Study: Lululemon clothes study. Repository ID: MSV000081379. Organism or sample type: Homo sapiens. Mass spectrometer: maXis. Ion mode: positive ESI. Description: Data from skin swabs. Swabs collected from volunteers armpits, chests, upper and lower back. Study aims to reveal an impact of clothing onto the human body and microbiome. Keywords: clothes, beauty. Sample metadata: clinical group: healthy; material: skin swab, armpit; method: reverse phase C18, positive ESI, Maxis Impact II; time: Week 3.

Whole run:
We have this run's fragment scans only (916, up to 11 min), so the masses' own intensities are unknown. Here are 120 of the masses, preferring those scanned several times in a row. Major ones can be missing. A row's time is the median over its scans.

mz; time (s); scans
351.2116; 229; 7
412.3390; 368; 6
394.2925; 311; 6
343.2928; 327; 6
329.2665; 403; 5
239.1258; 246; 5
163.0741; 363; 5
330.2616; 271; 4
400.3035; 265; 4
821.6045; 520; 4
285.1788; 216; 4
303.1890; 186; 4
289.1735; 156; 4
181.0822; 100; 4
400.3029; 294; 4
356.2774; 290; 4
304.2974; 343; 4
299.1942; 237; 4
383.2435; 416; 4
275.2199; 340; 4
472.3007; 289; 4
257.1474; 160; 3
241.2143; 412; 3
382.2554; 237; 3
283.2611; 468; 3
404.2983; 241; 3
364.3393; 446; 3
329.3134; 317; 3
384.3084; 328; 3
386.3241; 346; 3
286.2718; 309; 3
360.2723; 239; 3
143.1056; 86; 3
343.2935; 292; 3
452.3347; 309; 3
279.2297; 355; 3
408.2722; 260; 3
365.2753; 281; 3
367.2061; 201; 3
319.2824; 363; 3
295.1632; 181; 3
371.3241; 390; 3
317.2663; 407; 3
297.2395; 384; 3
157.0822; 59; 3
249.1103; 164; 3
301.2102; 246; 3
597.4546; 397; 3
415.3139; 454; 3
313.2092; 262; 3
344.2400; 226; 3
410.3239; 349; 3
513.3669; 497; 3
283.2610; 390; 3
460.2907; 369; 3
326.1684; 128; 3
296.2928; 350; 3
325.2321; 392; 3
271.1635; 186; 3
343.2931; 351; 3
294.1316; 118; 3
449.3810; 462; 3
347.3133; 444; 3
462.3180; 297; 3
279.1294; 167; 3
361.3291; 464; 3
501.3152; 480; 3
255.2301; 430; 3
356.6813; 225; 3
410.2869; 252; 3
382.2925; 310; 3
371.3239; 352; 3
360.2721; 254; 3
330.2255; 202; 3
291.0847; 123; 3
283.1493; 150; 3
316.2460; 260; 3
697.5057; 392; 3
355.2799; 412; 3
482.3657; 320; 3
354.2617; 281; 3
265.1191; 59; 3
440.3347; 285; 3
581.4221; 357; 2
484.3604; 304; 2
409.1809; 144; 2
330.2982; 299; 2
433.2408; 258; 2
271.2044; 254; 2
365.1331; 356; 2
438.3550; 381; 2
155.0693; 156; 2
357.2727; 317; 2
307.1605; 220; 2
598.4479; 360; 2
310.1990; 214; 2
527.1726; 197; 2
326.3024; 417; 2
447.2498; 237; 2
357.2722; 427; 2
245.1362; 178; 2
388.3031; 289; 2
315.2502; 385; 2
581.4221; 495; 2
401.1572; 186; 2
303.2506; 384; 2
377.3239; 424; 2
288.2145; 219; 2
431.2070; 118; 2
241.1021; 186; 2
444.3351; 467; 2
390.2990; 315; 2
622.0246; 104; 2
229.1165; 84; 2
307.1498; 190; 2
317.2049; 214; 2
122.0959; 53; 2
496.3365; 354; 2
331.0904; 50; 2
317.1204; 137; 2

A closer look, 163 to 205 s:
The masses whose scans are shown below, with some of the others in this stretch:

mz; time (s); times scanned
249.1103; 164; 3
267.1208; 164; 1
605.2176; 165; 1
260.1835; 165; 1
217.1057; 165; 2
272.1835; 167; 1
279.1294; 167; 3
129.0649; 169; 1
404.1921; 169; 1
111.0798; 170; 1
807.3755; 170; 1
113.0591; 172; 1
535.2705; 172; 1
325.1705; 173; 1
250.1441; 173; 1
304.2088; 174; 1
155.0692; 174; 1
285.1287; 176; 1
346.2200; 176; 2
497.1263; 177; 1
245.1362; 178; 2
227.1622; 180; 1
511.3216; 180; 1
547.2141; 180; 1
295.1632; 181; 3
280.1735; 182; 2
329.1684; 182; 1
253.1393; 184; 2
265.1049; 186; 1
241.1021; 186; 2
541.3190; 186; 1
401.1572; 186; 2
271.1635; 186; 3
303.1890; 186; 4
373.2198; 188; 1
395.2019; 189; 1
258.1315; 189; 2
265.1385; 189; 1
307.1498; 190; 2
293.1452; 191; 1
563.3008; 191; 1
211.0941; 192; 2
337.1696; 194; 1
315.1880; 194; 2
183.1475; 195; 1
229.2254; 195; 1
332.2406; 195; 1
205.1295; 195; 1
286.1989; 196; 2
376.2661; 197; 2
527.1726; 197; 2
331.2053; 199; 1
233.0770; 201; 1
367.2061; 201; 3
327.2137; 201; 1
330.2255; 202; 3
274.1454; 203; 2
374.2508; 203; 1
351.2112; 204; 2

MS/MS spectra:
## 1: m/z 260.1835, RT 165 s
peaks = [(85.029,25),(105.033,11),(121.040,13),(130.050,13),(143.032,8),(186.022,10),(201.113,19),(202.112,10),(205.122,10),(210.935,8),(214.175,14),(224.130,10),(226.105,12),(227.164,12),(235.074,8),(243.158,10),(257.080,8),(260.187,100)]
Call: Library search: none. Formula: undetermined. Mass differences fit NH3 to 243.158. Fragments with one fitting formula: 85.029 C4H5O2+.

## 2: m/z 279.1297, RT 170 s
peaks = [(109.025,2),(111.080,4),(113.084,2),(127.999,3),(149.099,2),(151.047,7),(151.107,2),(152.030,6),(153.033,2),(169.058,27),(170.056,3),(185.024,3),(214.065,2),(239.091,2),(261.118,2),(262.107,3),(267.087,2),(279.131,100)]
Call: Likely formula C12H20N2O4 ([M+Na]+, ion C12H20N2NaO4+). (p = 0.91). Class: Carboxylic acids and derivatives. Another ion of the same compound would help confirm this.
Peaks:
  279.131 C12H20N2NaO4+ precursor
  262.107 C12H17NNaO4+ loss of NH3
  261.118 C12H18N2NaO3+ loss of H2O
  169.058 C5H10N2NaO3+
  152.030 C5H7NNaO3+
  151.107 C5H15N2O3+
  151.047 C5H8N2NaO2+
  127.999 C4H2NO4+
  111.080 C7H11O+

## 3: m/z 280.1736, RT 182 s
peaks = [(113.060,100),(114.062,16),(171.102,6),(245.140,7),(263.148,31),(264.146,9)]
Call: Likely formula C12H22O6 ([M+NH4]+, ion C12H26NO6+). (p = 0.95).
Peaks:
  264.146 C11H22NO6+ loss of CH4
  263.148 C12H23O6+ loss of NH3
  245.140 C12H21O5+ loss of H2O + NH3
  171.102 C9H15O3+
  113.060 C6H9O2+
Structure candidates for C12H22O6 [M+NH4]+, most likely first:
  0.15 C=C(C)C(=O)OCCOCCOCCOCCO
  0.08 CC=CC(=O)OCCOCCOCCOCCO
  0.05 O=C(OCCOCCOCCOCCO)C1CC1 (in silico)
  0.03 CC(=O)CCCC(=O)OCCOCCOCCO (in silico)
  0.69 not listed

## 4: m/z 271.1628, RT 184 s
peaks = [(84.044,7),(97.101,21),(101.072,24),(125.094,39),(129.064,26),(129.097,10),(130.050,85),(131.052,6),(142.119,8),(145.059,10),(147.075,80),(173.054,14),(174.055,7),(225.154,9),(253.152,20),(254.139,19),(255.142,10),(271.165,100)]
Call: Ion formula C13H23N2O4+; adduct and structure open. (p = 1.00). Class: Carboxylic acids and derivatives.
Peaks:
  271.165 C13H23N2O4+ precursor
  254.139 C13H20NO4+ loss of NH3
  253.152 C13H21N2O3+ loss of H2O
  173.054 C6H9N2O4+ loss of C7H14
  147.075 C5H11N2O3+
  145.059 C5H9N2O3+
  130.050 C5H8NO3+
  129.064 C5H9N2O2+
  125.094 C8H13O+
  101.072 C4H9N2O+
  97.101 C7H13+
  84.044 C4H6NO+

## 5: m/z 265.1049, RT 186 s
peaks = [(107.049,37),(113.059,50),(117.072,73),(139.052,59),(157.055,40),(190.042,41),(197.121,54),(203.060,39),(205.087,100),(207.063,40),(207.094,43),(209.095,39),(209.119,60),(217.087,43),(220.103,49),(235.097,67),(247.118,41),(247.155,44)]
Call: Best ion formula, uncertain: C14H17O5+. This scan alone may not settle the call.

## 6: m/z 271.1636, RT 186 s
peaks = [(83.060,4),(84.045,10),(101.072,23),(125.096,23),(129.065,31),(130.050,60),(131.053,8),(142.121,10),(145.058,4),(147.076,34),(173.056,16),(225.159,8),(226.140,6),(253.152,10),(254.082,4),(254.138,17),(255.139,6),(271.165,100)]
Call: Ion formula C13H23N2O4+; adduct and structure open. (p = 1.00). Class: Carboxylic acids and derivatives.
Peaks:
  271.165 C13H23N2O4+ precursor
  254.138 C13H20NO4+ loss of NH3
  253.152 C13H21N2O3+ loss of H2O
  225.159 C12H21N2O2+ loss of CH2O2
  173.056 C6H9N2O4+ loss of C7H14
  147.076 C5H11N2O3+
  142.121 C8H16NO+
  130.050 C5H8NO3+
  129.065 C5H9N2O2+
  125.096 C8H13O+
  101.072 C4H9N2O+
  84.045 C4H6NO+
  83.060 C4H7N2+

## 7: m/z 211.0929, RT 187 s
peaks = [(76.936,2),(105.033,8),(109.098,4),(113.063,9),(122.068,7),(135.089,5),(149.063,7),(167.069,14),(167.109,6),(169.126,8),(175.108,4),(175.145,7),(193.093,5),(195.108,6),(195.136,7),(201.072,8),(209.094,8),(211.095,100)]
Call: Best ion formula, uncertain: C9H16NaO4+. This scan alone may not settle the call.

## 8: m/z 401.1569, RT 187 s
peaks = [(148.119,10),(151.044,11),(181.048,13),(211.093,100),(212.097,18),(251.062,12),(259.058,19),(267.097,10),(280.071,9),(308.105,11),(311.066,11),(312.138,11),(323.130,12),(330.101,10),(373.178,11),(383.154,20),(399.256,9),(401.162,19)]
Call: Best ion formula, uncertain: C20H26NaO7+. (p = 0.58).
Peaks:
  401.162 C20H26NaO7+ precursor
  323.130 C20H19O4+
  267.097 C15H16NaO3+
  211.093 C9H16NaO4+
Structure candidates for C20H26O7 [M+Na]+, most likely first:
  0.14 Hamigeromycin G, COc1cc(O)c2c(c1OC)C=CCCC(=O)C(O)CCCC(C)OC2=O
  0.86 not listed

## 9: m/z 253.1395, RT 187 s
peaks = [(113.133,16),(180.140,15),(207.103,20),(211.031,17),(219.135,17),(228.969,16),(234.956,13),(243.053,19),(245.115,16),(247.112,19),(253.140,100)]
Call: Best ion formula, uncertain: C12H22NaO4+. This scan alone may not settle the call.

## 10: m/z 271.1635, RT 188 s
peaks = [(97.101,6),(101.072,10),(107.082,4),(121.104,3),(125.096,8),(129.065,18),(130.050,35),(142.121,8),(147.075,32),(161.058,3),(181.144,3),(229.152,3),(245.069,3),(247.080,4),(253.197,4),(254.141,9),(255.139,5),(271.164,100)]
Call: Ion formula C13H23N2O4+; adduct and structure open. (p = 1.00). Class: Carboxylic acids and derivatives.
Peaks:
  271.164 C13H23N2O4+ precursor
  254.141 C13H20NO4+ loss of NH3
  229.152 C11H21N2O3+ loss of C2H2O
  161.058 C10H9O2+
  147.075 C5H11N2O3+
  142.121 C8H16NO+
  130.050 C5H8NO3+
  129.065 C5H9N2O2+
  125.096 C8H13O+
  107.082 C3H11N2O2+
  101.072 C4H9N2O+
  97.101 C7H13+

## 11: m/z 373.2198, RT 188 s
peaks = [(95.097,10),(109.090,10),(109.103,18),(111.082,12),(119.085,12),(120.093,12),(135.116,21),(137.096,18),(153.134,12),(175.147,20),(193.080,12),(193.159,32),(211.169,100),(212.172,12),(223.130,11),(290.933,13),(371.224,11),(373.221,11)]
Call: Likely formula C19H32O7 ([M+H]+, ion C19H33O7+). (p = 0.83). Class: Fatty Acyls.
Peaks:
  373.221 C19H33O7+ precursor
  211.169 C13H23O2+
  193.159 C13H21O+
  175.147 C13H19+
  137.096 C9H13O+
  135.116 C10H15+
  119.085 C9H11+
  111.082 C7H11O+

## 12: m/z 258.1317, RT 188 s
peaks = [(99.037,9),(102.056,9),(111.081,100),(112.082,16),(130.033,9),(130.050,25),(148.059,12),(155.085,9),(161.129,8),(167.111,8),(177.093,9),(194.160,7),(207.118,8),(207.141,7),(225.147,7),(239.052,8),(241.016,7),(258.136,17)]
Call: Likely formula C12H19NO5 ([M+H]+, ion C12H20NO5+). This scan alone may not settle the call. (p = 0.74).
Peaks:
  258.136 C12H20NO5+ precursor
  177.093 C11H13O2+
  130.050 C5H8NO3+
  111.081 C7H11O+
  102.056 C4H8NO2+

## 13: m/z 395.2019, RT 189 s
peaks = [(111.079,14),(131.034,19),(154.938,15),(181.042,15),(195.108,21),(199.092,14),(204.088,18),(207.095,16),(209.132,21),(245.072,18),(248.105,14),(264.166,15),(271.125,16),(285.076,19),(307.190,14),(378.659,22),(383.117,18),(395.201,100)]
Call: Comes out with scan 11, and the two masses fit one molecule, C19H32O7, as [M+H]+ there and [M+Na]+ here. The ion is then C19H32NaO7+.

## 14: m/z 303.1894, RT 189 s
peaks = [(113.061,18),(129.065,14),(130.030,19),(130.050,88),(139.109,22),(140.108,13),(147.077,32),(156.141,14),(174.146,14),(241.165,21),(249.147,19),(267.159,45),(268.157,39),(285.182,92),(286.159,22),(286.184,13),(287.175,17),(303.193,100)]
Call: Likely formula C14H26N2O5 ([M+H]+, ion C14H27N2O5+). (p = 0.92). Class: Carboxylic acids and derivatives.
Peaks:
  303.193 C14H27N2O5+ precursor
  285.182 C14H25N2O4+ loss of H2O
  268.157 C14H22NO4+ loss of H2O + NH3
  249.147 C10H21N2O5+ loss of C4H6
  147.077 C5H11N2O3+
  140.108 C8H14NO+
  130.050 C5H8NO3+
  129.065 C5H9N2O2+
  113.061 C6H9O2+

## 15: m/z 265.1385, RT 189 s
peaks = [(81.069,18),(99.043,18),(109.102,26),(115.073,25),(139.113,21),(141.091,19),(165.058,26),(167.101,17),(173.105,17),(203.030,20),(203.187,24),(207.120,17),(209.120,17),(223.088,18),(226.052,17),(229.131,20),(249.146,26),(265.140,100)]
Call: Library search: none. Formula: undetermined. Fragments with one fitting formula: 109.102 C8H13+.

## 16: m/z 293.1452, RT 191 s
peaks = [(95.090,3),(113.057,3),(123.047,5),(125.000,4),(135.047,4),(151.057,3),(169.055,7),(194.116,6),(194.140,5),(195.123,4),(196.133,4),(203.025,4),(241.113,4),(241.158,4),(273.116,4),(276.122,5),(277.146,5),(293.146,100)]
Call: Ion formula C13H22N2NaO4+; adduct and structure open. Another ion of the same compound would help confirm this.

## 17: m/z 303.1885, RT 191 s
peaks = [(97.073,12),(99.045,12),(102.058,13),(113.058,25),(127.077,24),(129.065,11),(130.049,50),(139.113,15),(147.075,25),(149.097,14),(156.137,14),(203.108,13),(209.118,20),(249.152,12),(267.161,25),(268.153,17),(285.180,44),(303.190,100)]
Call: Likely formula C14H26N2O5 ([M+H]+, ion C14H27N2O5+). This scan alone may not settle the call. (p = 0.72).
Peaks:
  303.190 C14H27N2O5+ precursor
  285.180 C14H25N2O4+ loss of H2O
  268.153 C14H22NO4+ loss of H2O + NH3
  209.118 C12H17O3+
  203.108 C13H15O2+
  156.137 C9H18NO+
  149.097 C10H13O+
  147.075 C5H11N2O3+
  139.113 C9H15O+
  130.049 C5H8NO3+
  129.065 C5H9N2O2+
  99.045 C5H7O2+

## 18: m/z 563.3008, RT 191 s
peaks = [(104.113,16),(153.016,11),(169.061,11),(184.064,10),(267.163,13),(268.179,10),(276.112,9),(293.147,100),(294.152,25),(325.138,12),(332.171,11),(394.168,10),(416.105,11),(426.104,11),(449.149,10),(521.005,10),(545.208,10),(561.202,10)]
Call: Best ion formula, uncertain: C26H44N4NaO8+. Another ion of the same compound would help confirm this. (p = 0.58).
Peaks:
  267.163 C16H19N4+

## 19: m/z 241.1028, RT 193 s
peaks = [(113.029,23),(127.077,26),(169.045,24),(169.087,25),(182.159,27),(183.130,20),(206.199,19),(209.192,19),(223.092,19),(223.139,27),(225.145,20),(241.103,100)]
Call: Best ion formula, uncertain: C10H18NaO5+. Another ion of the same compound would help confirm this.

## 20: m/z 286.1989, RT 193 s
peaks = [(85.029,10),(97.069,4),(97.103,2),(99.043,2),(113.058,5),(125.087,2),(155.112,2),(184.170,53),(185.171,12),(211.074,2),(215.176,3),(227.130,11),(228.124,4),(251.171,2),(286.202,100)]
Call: Best ion formula, uncertain: C15H28NO4+. This scan alone may not settle the call. (p = 0.78).
Peaks:
  286.202 C15H28NO4+ precursor
  228.124 C11H18NO4+ loss of C4H10
  227.130 C12H19O4+ loss of C3H9N
  184.170 C11H22NO+
  113.058 C6H9O2+
  99.043 C5H7O2+
  97.103 C7H13+
  85.029 C4H5O2+

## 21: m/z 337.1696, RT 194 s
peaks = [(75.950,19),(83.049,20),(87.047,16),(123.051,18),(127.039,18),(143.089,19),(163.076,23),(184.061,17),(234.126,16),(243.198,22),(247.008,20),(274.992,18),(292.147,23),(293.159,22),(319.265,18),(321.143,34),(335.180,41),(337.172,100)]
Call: Best ion formula, uncertain: C15H26N2NaO5+. Another ion of the same compound would help confirm this.

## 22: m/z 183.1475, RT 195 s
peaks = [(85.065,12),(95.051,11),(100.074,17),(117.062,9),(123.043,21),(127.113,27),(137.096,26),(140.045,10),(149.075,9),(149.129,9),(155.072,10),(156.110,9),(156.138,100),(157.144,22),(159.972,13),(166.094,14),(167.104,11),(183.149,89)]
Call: Likely formula C10H18N2O ([M+H]+, ion C10H19N2O+). This scan alone may not settle the call. (p = 0.92).
Peaks:
  183.149 C10H19N2O+ precursor
  156.138 C9H18NO+ loss of HCN
  137.096 C9H13O+ loss of CH6N2
  127.113 C8H15O+ loss of C2H4N2
  100.074 C5H10NO+ loss of C5H9N
  95.051 C6H7O+ loss of C4H12N2
  85.065 C5H9O+ loss of C5H10N2

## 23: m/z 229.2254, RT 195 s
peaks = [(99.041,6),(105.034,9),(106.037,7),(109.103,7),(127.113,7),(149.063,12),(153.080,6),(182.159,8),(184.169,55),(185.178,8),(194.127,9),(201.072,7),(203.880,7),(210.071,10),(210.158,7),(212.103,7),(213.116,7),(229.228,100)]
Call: Ion formula C13H29N2O+; adduct and structure open. This scan alone may not settle the call.

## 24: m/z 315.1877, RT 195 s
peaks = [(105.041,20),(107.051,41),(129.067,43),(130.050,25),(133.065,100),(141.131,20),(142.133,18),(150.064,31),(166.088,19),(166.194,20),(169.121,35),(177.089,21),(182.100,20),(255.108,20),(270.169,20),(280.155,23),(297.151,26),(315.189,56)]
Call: Best ion formula, uncertain: C15H27N2O5+. This scan alone may not settle the call. (p = 0.54).
Peaks:
  315.189 C15H27N2O5+ precursor
  280.155 C15H22NO4+ loss of H2O + NH3
  270.169 C14H24NO4+ loss of CH3NO
  177.089 C6H13N2O4+
  169.121 C10H17O2+
  133.065 C9H9O+
  130.050 C5H8NO3+
  129.067 C5H9N2O2+
  107.051 C7H7O+

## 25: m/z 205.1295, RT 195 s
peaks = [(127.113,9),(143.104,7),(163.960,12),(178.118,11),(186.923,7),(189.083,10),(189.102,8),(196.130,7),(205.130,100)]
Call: Elutes with scan 22, and the two masses fit one molecule, C10H18N2O, as [M+H]+ there and [M+Na]+ here. The ion is then C10H18N2NaO+.

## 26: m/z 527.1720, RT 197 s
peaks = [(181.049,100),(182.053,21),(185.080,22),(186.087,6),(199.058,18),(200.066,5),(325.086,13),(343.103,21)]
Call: Tentatively COc1cc(C(=O)OCC2OC(Oc3cc(OC)c(OC)c(OC)c3)C(O)C(O)C2O)cc(OC)c1O or a related isomer (C24H30O13, [M+H]+). (p = 0.52). Class: Tannins.
Peaks:
  343.103 C15H19O9+
  199.058 C9H11O5+
  185.080 C9H13O4+
  181.049 C9H9O4+
Structure candidates for C24H30O13 [M+H]+, most likely first:
  0.12 COc1cc(C(=O)OCC2OC(Oc3cc(OC)c(OC)c(OC)c3)C(O)C(O)C2O)cc(OC)c1O
  0.04 COc1cc(OC)c(OC2OC(COC(=O)c3cc(OC)c(O)c(OC)c3)C(O)C(O)C2O)c(OC)c1 (in silico)
  0.84 not listed

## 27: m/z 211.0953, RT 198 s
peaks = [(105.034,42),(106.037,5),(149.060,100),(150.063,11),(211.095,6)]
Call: [M+H]+ of C11H14O4, probably 2-(2-Hydroxyethoxy)ethyl benzoate, O=C(OCCOCCO)c1ccccc1. (p = 0.75). Class: Benzene and substituted derivatives.
Peaks:
  211.095 C11H15O4+ precursor
  149.060 C9H9O2+ loss of C2H6O2
  105.034 C7H5O+ benzoyl
Structure candidates for C11H14O4 [M+H]+, most likely first:
  0.75 2-(2-Hydroxyethoxy)ethyl benzoate, O=C(OCCOCCO)c1ccccc1
  0.25 not listed

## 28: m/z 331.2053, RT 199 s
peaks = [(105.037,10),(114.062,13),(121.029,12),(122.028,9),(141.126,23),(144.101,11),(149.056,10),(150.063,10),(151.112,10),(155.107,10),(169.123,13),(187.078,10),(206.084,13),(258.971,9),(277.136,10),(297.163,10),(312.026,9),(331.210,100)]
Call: Best ion formula, uncertain: C15H32NaO6+. Another ion of the same compound would help confirm this.

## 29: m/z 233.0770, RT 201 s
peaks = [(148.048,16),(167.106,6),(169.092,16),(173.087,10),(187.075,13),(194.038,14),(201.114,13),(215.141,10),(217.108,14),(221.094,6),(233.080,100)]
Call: Best ion formula, uncertain: C11H14NaO4+. Another ion of the same compound would help confirm this.

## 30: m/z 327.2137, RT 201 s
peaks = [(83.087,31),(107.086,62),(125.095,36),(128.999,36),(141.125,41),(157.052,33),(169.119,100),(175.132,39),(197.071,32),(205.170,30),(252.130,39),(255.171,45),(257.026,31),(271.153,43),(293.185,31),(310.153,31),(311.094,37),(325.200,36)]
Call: Best ion formula, uncertain: C18H31O5+. This scan alone may not settle the call. Much of the strong signal is not assigned to this ion.

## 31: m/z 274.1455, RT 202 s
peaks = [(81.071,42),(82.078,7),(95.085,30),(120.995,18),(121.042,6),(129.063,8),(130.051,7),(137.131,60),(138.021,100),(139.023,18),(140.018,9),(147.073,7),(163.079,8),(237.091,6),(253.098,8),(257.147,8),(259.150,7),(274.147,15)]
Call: Likely formula C13H23NO3S ([M+H]+, ion C13H24NO3S+). (p = 0.95). Class: Prenol lipids.
Peaks:
  274.147 C13H24NO3S+ precursor
  163.079 C7H15O2S+
  140.018 C6H6NOS+
  138.021 C3H8NO3S+
  137.131 C10H17+
  130.051 C5H8NO3+
  120.995 C3H5O3S+
  95.085 C7H11+
  81.071 C6H9+
Structure candidates for C13H23NO3S [M+H]+, most likely first:
  0.14 CC1(C)C2CCC1(C)C(NC(=O)CS(C)(=O)=O)C2 (in silico)
  0.86 not listed

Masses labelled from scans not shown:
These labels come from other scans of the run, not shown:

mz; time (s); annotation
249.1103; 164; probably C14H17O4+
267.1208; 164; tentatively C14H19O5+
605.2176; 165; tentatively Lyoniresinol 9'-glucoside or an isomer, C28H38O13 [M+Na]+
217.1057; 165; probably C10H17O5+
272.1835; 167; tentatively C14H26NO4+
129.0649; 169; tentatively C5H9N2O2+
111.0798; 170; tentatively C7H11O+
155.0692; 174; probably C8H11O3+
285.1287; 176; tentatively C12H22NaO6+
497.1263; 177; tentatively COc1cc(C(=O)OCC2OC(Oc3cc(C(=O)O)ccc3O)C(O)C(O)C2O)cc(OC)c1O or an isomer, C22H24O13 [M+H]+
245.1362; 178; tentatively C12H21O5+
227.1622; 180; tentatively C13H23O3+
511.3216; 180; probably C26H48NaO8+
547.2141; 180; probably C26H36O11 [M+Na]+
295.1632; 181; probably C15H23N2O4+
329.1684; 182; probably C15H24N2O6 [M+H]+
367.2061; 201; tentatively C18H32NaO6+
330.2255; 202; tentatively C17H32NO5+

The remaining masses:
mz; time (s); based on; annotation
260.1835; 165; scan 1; unassigned
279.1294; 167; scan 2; probably C12H20N2O4 [M+Na]+
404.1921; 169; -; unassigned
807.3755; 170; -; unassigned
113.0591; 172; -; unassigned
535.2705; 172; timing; probably [2M+Na]+ of the molecule that gives 279.1294 (C12H20N2O4)
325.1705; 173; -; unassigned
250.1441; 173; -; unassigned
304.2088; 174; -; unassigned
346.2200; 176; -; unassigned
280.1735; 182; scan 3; probably C12H22O6 [M+NH4]+
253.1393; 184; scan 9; tentatively C12H22NaO4+
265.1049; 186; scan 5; tentatively C14H17O5+
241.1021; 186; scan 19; tentatively C10H18NaO5+
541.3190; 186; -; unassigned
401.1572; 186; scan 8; tentatively C20H26NaO7+
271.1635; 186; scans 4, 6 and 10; C13H23N2O4+
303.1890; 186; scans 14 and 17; probably C14H26N2O5 [M+H]+
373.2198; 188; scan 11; probably C19H32O7 [M+H]+
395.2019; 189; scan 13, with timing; probably [M+Na]+ of the molecule that gives 373.2198 (C19H32O7)
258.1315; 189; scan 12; probably C12H19NO5 [M+H]+
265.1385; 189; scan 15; unassigned
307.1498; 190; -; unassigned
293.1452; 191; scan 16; probably C13H22N2NaO4+
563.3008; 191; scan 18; tentatively C26H44N4NaO8+
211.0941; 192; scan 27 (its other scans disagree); likely 2-(2-Hydroxyethoxy)ethyl benzoate, C11H14O4 [M+H]+, usually a lab contaminant
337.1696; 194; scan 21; tentatively C15H26N2NaO5+
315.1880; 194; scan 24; tentatively C15H27N2O5+
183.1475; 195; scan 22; probably C10H18N2O [M+H]+
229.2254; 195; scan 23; probably C13H29N2O+
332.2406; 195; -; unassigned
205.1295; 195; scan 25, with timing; probably [M+Na]+ of the molecule that gives 183.1475 (C10H18N2O)
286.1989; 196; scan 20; tentatively C15H28NO4+
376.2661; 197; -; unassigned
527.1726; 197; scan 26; tentatively COc1cc(C(=O)OCC2OC(Oc3cc(OC)c(OC)c(OC)c3)C(O)C(O)C2O)cc(OC)c1O or an isomer, C24H30O13 [M+H]+
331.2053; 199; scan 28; tentatively C15H32NaO6+
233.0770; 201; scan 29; tentatively C11H14NaO4+
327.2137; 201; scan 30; tentatively C18H31O5+ (the spectrum may be mixed)
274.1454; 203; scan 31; probably C13H23NO3S [M+H]+
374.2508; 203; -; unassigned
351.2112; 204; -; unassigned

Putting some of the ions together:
- At 167 s, 2 masses probably come from one molecule, C12H20N2O4: 279.1294 [M+Na]+ and 535.2705 [2M+Na]+.
- At 188 s, 2 masses probably come from one molecule, C19H32O7: 373.2198 [M+H]+ and 395.2019 [M+Na]+.
- At 195 s, 2 masses probably come from one molecule, C10H18N2O: 183.1475 [M+H]+ and 205.1295 [M+Na]+.